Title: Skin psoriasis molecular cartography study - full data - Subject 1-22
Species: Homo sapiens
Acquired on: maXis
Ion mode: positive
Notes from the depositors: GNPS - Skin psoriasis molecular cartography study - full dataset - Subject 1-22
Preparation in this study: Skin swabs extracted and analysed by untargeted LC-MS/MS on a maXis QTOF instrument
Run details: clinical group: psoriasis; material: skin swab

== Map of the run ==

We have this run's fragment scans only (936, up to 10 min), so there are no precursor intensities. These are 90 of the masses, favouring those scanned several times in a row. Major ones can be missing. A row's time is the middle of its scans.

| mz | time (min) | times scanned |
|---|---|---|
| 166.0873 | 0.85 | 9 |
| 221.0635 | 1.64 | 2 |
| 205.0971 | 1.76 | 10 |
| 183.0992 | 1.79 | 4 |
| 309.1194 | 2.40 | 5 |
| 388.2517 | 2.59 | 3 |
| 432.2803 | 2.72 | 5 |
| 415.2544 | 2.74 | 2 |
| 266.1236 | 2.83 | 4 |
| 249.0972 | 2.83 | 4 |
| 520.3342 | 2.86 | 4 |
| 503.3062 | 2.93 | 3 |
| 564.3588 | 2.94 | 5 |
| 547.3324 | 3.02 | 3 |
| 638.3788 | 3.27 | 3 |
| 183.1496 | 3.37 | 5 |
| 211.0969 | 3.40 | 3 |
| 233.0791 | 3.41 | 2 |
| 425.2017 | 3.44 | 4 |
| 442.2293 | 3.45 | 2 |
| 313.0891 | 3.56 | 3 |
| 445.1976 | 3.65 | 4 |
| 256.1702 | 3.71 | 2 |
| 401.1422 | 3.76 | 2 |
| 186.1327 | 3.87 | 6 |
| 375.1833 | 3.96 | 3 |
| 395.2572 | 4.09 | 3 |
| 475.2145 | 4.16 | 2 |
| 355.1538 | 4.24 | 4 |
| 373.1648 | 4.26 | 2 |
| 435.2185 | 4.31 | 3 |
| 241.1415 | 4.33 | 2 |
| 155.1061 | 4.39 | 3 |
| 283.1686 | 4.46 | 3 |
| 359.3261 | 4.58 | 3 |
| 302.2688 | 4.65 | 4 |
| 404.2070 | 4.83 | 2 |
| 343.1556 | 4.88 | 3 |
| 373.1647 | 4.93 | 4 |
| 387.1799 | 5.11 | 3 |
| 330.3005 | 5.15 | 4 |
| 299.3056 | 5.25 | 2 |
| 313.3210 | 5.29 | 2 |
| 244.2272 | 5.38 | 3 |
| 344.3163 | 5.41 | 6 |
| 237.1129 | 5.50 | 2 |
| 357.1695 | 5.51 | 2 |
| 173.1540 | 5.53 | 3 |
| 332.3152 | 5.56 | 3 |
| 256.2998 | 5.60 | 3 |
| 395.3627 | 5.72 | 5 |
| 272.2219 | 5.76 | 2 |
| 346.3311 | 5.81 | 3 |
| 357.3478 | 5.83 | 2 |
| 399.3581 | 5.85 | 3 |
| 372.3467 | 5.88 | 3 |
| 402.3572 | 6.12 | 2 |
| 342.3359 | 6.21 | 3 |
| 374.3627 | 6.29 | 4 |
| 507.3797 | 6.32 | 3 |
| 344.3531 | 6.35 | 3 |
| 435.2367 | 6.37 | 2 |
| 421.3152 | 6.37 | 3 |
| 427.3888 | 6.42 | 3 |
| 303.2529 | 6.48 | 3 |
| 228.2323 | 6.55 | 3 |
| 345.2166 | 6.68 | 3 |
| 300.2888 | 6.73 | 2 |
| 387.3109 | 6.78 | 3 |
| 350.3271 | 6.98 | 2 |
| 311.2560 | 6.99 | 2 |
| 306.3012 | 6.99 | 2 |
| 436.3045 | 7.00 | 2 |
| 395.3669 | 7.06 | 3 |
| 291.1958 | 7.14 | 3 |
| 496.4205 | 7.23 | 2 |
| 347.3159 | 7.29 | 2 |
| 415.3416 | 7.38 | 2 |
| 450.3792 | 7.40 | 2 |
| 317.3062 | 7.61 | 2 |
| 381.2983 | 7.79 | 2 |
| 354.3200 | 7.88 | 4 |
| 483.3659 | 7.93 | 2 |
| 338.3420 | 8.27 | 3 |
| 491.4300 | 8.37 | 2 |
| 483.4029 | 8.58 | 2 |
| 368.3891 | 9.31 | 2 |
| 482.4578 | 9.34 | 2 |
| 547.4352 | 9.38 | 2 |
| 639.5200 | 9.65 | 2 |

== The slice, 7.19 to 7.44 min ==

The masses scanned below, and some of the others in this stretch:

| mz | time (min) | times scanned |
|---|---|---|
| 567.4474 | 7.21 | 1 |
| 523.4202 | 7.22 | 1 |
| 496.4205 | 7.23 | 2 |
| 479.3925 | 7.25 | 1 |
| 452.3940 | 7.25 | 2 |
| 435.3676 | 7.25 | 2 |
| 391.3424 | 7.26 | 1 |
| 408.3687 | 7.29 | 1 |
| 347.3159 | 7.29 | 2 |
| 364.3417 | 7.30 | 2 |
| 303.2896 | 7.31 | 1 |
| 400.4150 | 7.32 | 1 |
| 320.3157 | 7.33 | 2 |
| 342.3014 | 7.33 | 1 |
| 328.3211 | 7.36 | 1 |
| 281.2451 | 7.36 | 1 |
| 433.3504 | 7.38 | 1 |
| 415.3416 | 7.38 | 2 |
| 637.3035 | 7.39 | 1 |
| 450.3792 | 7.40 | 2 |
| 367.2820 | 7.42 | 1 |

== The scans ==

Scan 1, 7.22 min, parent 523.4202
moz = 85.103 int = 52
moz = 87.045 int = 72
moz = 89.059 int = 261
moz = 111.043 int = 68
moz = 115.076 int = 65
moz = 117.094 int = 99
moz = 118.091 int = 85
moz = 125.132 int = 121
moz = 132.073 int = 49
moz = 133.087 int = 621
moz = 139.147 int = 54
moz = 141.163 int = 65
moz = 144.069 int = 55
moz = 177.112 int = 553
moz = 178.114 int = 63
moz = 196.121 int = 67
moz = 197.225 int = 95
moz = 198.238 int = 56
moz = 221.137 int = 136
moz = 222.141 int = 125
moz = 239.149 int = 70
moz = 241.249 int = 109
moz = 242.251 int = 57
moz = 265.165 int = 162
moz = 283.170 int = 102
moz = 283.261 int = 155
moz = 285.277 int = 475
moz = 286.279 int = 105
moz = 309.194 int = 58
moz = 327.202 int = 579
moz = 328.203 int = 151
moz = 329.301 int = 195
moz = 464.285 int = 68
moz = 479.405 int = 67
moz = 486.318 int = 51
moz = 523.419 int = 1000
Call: Likely formula C28H58O8 ([M+H]+, ion C28H59O8+). Confidence 0.91. Likely class: Organooxygen compounds.
Possible structures for C28H58O8 [M+H]+ (probability): CCCCCCCCCCCCCCOCCOCCOCCOCCOCCOCCOCCO 0.45; none of these 0.55
Peak formulas, by exact mass: m/z 87.045 C4H7O2+; m/z 111.043 C6H7O2+; m/z 115.076 C6H11O2+; m/z 125.132 C9H17+; m/z 141.163 C10H21+; m/z 197.225 C14H29+; m/z 239.149 C10H23O6+; m/z 265.165 C12H25O6+; m/z 327.202 C14H31O8+; m/z 523.419 C28H59O8+ (precursor)

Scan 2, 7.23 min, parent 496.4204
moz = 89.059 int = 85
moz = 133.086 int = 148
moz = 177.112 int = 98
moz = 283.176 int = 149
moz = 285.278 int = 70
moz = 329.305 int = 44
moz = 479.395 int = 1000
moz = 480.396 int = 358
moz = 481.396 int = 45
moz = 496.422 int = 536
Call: Tentatively 3,6,9,12,15,18-Hexaoxadotriacontan-1-ol, CCCCCCCCCCCCCCOCCOCCOCCOCCOCCOCCO or a related isomer (C26H54O7, [M+NH4]+). Confidence 0.67. Likely class: Organooxygen compounds.
Peak formulas, by exact mass: m/z 283.176 C12H27O7+; m/z 479.395 C26H55O7+ (NH3 lost); m/z 496.422 C26H58NO7+ (precursor)

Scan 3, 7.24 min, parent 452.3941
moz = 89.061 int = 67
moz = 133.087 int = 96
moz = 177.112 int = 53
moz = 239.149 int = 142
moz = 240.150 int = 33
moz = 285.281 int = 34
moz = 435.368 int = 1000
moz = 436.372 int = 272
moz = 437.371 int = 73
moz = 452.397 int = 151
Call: Composition C24H54NO6+; not identified further. Another ion of the same compound would help confirm this. Confidence 0.92.
Peak formulas, by exact mass: m/z 239.149 C10H23O6+; m/z 435.368 C24H51O6+ (NH3 lost); m/z 452.397 C24H54NO6+ (precursor)

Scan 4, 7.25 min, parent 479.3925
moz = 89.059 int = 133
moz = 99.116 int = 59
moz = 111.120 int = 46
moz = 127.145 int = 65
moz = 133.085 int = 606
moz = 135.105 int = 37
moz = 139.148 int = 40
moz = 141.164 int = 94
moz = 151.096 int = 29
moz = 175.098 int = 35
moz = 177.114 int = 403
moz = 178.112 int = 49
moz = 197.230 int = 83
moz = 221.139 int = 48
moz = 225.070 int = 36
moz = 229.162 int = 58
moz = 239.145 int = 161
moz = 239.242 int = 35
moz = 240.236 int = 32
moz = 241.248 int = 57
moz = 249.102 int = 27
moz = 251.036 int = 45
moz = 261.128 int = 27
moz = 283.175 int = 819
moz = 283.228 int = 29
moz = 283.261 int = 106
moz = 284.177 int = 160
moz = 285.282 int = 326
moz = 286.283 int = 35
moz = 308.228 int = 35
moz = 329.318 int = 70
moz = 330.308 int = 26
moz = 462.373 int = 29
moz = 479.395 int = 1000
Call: Appears at about the same time as scan 2, and the two masses fit one molecule, C26H54O7, as [M+NH4]+ there and [M+H]+ here. So this ion is probably C26H55O7+.
Possible structures for C26H54O7 [M+H]+ (probability): 3,6,9,12,15,18-Hexaoxadotriacontan-1-ol, CCCCCCCCCCCCCCOCCOCCOCCOCCOCCOCCO 0.47; none of these 0.53
Peak formulas, by exact mass: m/z 99.116 C7H15+; m/z 139.148 C10H19+; m/z 141.164 C10H21+; m/z 283.175 C12H27O7+; m/z 285.282 C18H37O2+; m/z 479.395 C26H55O7+ (precursor)

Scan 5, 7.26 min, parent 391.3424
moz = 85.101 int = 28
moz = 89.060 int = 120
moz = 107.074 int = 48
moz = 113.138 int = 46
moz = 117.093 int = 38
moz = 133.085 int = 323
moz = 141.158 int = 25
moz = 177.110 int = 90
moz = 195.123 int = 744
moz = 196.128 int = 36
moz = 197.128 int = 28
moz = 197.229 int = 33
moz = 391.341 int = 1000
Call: Likely formula C22H46O5 ([M+H]+, ion C22H47O5+). Confidence 0.96. Likely class: Organooxygen compounds.
Possible structures for C22H46O5 [M+H]+ (probability): 2-[2-[2-(2-tetradecoxyethoxy)ethoxy]ethoxy]ethanol, CCCCCCCCCCCCCCOCCOCCOCCOCCO 0.48; none of these 0.52
Peak formulas, by exact mass: m/z 195.123 C8H19O5+; m/z 391.341 C22H47O5+ (precursor)

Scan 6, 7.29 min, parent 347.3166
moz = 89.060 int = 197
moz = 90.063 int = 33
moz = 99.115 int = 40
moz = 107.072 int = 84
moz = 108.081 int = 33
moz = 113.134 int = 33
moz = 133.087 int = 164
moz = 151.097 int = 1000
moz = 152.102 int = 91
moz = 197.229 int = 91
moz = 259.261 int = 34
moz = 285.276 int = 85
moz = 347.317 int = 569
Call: Tentatively 2-[2-(2-tetradecoxyethoxy)ethoxy]ethanol, CCCCCCCCCCCCCCOCCOCCOCCO or a related isomer (C20H42O4, [M+H]+). Confidence 0.58. Likely class: Organooxygen compounds. This scan alone may not settle the call.
Peak formulas, by exact mass: m/z 107.072 C4H11O3+; m/z 151.097 C6H15O4+; m/z 347.317 C20H43O4+ (precursor)

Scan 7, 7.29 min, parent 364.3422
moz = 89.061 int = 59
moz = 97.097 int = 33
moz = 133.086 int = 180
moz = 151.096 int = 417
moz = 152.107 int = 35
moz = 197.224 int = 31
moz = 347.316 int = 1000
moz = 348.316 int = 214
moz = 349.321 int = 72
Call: Elutes with scan 6, and the two masses fit one molecule, C20H42O4, as [M+H]+ there and [M+NH4]+ here. So this ion is probably C20H46NO4+.
Possible structures for C20H42O4 [M+NH4]+ (probability): 2-[2-(2-tetradecoxyethoxy)ethoxy]ethanol, CCCCCCCCCCCCCCOCCOCCOCCO 0.47; none of these 0.53
Peak formulas, by exact mass: m/z 151.096 C6H15O4+; m/z 347.316 C20H43O4+ (NH3 lost)

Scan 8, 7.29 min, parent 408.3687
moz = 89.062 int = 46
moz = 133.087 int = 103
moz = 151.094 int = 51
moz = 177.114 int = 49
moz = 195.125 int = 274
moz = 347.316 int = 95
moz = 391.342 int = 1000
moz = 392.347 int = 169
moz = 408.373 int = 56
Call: Elutes with scan 5, and together they fit one molecule, C22H46O5, as [M+H]+ there and [M+NH4]+ here. Tentatively 2-[2-[2-(2-tetradecoxyethoxy)ethoxy]ethoxy]ethanol, CCCCCCCCCCCCCCOCCOCCOCCOCCO or a related isomer (C22H46O5, [M+NH4]+). Confidence 0.62. Likely class: Organooxygen compounds.
Peak formulas, by exact mass: m/z 347.316 C20H43O4+ (C2H7NO lost); m/z 391.342 C22H47O5+ (NH3 lost); m/z 408.373 C22H50NO5+ (precursor)

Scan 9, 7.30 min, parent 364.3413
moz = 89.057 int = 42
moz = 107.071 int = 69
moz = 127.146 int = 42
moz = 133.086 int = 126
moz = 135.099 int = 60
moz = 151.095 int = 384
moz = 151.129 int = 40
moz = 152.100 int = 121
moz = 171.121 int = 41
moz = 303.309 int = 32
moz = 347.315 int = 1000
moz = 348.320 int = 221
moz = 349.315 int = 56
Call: Elutes with scan 6, and together they fit one molecule, C20H42O4, as [M+H]+ there and [M+NH4]+ here. That would make the ion C20H46NO4+.
Peak formulas, by exact mass: m/z 107.071 C4H11O3+; m/z 347.315 C20H43O4+ (NH3 lost)

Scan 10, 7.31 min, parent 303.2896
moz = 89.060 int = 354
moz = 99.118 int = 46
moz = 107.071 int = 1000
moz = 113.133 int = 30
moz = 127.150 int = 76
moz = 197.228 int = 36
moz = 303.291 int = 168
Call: Tentatively 2-(2-tetradecoxyethoxy)ethanol, CCCCCCCCCCCCCCOCCOCCO or a related isomer (C18H38O3, [M+H]+). Confidence 0.52.
Peak formulas, by exact mass: m/z 99.118 C7H15+; m/z 107.071 C4H11O3+; m/z 303.291 C18H39O3+ (precursor)

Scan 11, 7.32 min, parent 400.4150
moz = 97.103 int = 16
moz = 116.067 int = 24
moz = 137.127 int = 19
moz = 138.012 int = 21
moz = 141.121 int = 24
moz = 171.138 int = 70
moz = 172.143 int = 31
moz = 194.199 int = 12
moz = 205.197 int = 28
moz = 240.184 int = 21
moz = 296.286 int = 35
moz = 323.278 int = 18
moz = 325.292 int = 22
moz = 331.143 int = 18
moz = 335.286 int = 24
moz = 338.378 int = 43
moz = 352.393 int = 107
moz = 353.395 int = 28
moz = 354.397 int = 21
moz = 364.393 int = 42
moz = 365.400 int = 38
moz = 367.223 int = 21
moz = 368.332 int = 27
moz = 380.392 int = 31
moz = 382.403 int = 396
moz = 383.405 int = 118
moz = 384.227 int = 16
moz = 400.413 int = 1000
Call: Best ion formula, uncertain: C25H54NO2+. Confidence 0.83.
Peak formulas, by exact mass: m/z 171.138 C10H19O2+; m/z 338.378 C23H48N+ (C2H6O2 lost); m/z 352.393 C24H50N+ (CH4O2 lost); m/z 364.393 C25H50N+ (2 H2O lost); m/z 382.403 C25H52NO+ (H2O lost); m/z 400.413 C25H54NO2+ (precursor)

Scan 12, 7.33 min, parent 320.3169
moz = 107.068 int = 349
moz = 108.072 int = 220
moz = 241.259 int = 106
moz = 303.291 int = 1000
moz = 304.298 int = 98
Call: Elutes with scan 10, and the two masses fit one molecule, C18H38O3, as [M+H]+ there and [M+NH4]+ here. So this ion is probably C18H42NO3+.
Peak formulas, by exact mass: m/z 303.291 C18H39O3+ (NH3 lost)

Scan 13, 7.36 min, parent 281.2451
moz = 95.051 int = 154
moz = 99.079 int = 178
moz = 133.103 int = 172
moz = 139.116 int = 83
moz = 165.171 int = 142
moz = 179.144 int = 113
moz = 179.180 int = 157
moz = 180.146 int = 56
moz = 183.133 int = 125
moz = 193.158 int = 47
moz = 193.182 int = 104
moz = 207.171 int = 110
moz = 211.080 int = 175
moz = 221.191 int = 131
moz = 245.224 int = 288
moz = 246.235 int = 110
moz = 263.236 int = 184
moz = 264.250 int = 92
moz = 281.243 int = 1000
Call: Mass differences fit H2O to 263.236, 2 H2O to 245.224.

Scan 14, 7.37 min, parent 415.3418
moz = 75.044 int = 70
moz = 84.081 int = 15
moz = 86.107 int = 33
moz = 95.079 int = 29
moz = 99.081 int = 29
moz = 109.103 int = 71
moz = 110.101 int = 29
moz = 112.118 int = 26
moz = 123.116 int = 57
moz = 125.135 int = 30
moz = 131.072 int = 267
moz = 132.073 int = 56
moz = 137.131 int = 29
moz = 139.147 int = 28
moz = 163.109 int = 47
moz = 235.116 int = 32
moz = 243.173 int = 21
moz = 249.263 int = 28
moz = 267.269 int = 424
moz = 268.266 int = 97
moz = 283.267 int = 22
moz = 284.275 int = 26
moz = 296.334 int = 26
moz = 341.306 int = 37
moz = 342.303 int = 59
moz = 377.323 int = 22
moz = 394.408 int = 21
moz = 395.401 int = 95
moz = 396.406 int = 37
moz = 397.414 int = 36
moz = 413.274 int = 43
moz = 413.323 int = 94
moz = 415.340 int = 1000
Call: Best ion formula, uncertain: C24H47O5+.

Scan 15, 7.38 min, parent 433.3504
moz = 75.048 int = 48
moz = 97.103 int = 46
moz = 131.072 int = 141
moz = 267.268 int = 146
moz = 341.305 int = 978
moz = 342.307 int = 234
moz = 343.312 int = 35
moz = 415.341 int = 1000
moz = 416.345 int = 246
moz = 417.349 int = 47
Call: Tentatively 3-(2,3-Dihydroxypropoxy)-2-hydroxypropyl stearate, CCCCCCCCCCCCCCCCCC(=O)OCC(O)COCC(O)CO or a related isomer (C24H48O6, [M+H]+). Confidence 0.52. Likely class: Glycerolipids.
Possible structures for C24H48O6 [M+H]+ (probability): 3-(2,3-Dihydroxypropoxy)-2-hydroxypropyl stearate, CCCCCCCCCCCCCCCCCC(=O)OCC(O)COCC(O)CO 0.34; CC(C)CCCCCCCCCCCCCCC(=O)OCC(O)COCC(O)CO 0.11; [2-(2,3-dihydroxypropoxy)-3-hydroxypropyl] octadecanoate, CCCCCCCCCCCCCCCCCC(=O)OCC(CO)OCC(O)CO 0.03; none of these 0.52
Peak formulas, by exact mass: m/z 267.268 C18H35O+; m/z 341.305 C21H41O3+ (C3H8O3 lost); m/z 415.341 C24H47O5+ (H2O lost)

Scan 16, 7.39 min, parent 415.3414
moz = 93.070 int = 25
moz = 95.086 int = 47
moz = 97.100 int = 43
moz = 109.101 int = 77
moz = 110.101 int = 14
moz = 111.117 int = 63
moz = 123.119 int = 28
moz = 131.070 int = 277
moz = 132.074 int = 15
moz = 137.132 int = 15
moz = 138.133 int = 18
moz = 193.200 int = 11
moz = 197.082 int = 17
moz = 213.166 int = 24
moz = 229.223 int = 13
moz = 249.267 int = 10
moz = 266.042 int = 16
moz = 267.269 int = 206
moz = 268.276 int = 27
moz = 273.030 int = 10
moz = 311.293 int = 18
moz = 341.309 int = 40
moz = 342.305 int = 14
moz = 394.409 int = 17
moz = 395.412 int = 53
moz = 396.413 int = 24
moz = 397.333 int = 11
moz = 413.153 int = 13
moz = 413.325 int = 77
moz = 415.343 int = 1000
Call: Elutes with scan 15, and the two masses fit one molecule, C24H48O6, as [M+H]+ there and [M+H-H2O]+ here. So this ion is probably C24H47O5+.
Peak formulas, by exact mass: m/z 93.070 C7H9+; m/z 95.086 C7H11+; m/z 109.101 C8H13+; m/z 111.117 C8H15+; m/z 131.070 C6H11O3+; m/z 137.132 C10H17+; m/z 213.166 C16H21+; m/z 267.269 C18H35O+; m/z 311.293 C20H39O2+; m/z 397.333 C24H45O4+ (H2O lost); m/z 415.343 C24H47O5+ (precursor)

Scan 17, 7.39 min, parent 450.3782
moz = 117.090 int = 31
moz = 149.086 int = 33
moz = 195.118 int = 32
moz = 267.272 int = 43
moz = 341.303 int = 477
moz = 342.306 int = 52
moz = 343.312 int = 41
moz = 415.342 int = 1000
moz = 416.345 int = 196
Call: Appears at about the same time as scan 15, and together they fit one molecule, C24H48O6, as [M+H]+ there and [M+NH4]+ here. The ion is then C24H52NO6+.
Peak formulas, by exact mass: m/z 415.342 C24H47O5+ (H2O + NH3 lost)

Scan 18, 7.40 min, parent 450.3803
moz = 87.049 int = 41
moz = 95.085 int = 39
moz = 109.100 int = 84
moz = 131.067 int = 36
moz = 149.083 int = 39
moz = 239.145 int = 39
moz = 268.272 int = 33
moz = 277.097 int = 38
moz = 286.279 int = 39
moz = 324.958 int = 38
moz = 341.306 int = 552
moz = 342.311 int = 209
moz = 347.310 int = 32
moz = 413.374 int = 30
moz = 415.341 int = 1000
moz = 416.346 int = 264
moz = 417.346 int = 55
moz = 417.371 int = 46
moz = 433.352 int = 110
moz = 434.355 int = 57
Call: Comes out with scan 15, and together they fit one molecule, C24H48O6, as [M+H]+ there and [M+NH4]+ here. Tentatively 3-(2,3-Dihydroxypropoxy)-2-hydroxypropyl stearate, CCCCCCCCCCCCCCCCCC(=O)OCC(O)COCC(O)CO or a related isomer (C24H48O6, [M+NH4]+). Confidence 0.59. Likely class: Glycerolipids.
Peak formulas, by exact mass: m/z 109.100 C8H13+; m/z 341.306 C21H41O3+; m/z 415.341 C24H47O5+ (H2O + NH3 lost); m/z 433.352 C24H49O6+ (NH3 lost)

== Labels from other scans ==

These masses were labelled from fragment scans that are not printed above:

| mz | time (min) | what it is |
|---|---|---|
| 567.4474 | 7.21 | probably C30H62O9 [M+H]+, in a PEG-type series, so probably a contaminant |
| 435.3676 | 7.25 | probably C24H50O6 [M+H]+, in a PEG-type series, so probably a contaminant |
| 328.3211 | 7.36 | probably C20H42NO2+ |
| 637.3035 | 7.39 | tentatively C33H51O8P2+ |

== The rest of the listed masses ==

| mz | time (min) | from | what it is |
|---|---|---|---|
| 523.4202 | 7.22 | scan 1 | probably C28H58O8 [M+H]+, in a PEG-type series, so probably a contaminant |
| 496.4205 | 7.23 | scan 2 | tentatively 3,6,9,12,15,18-Hexaoxadotriacontan-1-ol or an isomer, C26H54O7 [M+NH4]+, usually a lab contaminant |
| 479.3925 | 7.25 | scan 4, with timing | probably [M+H]+ of the molecule that gives 496.4205 (tentatively 3,6,9,12,15,18-Hexaoxadotriacontan-1-ol or an isomer), usually a lab contaminant |
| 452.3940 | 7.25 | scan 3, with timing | probably [M+NH4]+ of the molecule that gives 435.3676 (C24H50O6), in a PEG-type series, so probably a contaminant |
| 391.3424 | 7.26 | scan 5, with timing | probably [M+H]+ of the molecule that gives 408.3687 (C22H46O5), usually a lab contaminant |
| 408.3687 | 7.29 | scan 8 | tentatively 2-[2-[2-(2-tetradecoxyethoxy)ethoxy]ethoxy]ethanol or an isomer, C22H46O5 [M+NH4]+, usually a lab contaminant |
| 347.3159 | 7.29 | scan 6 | tentatively 2-[2-(2-tetradecoxyethoxy)ethoxy]ethanol or an isomer, C20H42O4 [M+H]+, usually a lab contaminant |
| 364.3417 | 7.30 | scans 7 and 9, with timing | probably [M+NH4]+ of the molecule that gives 347.3159 (tentatively 2-[2-(2-tetradecoxyethoxy)ethoxy]ethanol or an isomer), usually a lab contaminant |
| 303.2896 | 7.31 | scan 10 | tentatively 2-(2-tetradecoxyethoxy)ethanol or an isomer, C18H38O3 [M+H]+, usually a lab contaminant |
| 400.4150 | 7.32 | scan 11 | tentatively C25H54NO2+ |
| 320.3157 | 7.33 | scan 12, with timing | probably [M+NH4]+ of the molecule that gives 303.2896 (tentatively 2-(2-tetradecoxyethoxy)ethanol or an isomer), usually a lab contaminant |
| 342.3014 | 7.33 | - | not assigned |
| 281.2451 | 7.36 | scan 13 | not assigned |
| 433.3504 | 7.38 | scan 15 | tentatively 3-(2,3-Dihydroxypropoxy)-2-hydroxypropyl stearate or an isomer, C24H48O6 [M+H]+, usually a lab contaminant |
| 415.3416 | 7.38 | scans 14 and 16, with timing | probably [M+H-H2O]+ of the molecule that gives 433.3504 (C24H48O6), usually a lab contaminant |
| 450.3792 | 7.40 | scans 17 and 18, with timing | probably [M+NH4]+ of the molecule that gives 433.3504 (C24H48O6), usually a lab contaminant |
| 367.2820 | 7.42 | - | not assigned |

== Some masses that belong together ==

- At 7.23 min, 2 masses probably come from one molecule, tentatively 3,6,9,12,15,18-Hexaoxadotriacontan-1-ol or an isomer (C26H54O7), usually a lab contaminant: 496.4205 [M+NH4]+ and 479.3925 [M+H]+.
- At 7.25 min, 2 masses probably come from one molecule, C24H50O6, in a PEG-type series, so probably a contaminant: 435.3676 [M+H]+ and 452.3940 [M+NH4]+.
- At 7.29 min, 2 masses probably come from one molecule, tentatively 2-[2-[2-(2-tetradecoxyethoxy)ethoxy]ethoxy]ethanol or an isomer (C22H46O5), usually a lab contaminant: 408.3687 [M+NH4]+ and 391.3424 [M+H]+.
- At 7.29 min, 2 masses probably come from one molecule, tentatively 2-[2-(2-tetradecoxyethoxy)ethoxy]ethanol or an isomer (C20H42O4), usually a lab contaminant: 347.3159 [M+H]+ and 364.3417 [M+NH4]+.
- At 7.31 min, 2 masses probably come from one molecule, tentatively 2-(2-tetradecoxyethoxy)ethanol or an isomer (C18H38O3), usually a lab contaminant: 303.2896 [M+H]+ and 320.3157 [M+NH4]+.
- At 7.38 min, 3 masses probably come from one molecule, tentatively 3-(2,3-Dihydroxypropoxy)-2-hydroxypropyl stearate or an isomer (C24H48O6), usually a lab contaminant: 433.3504 [M+H]+, 450.3792 [M+NH4]+ and 415.3416 [M+H-H2O]+.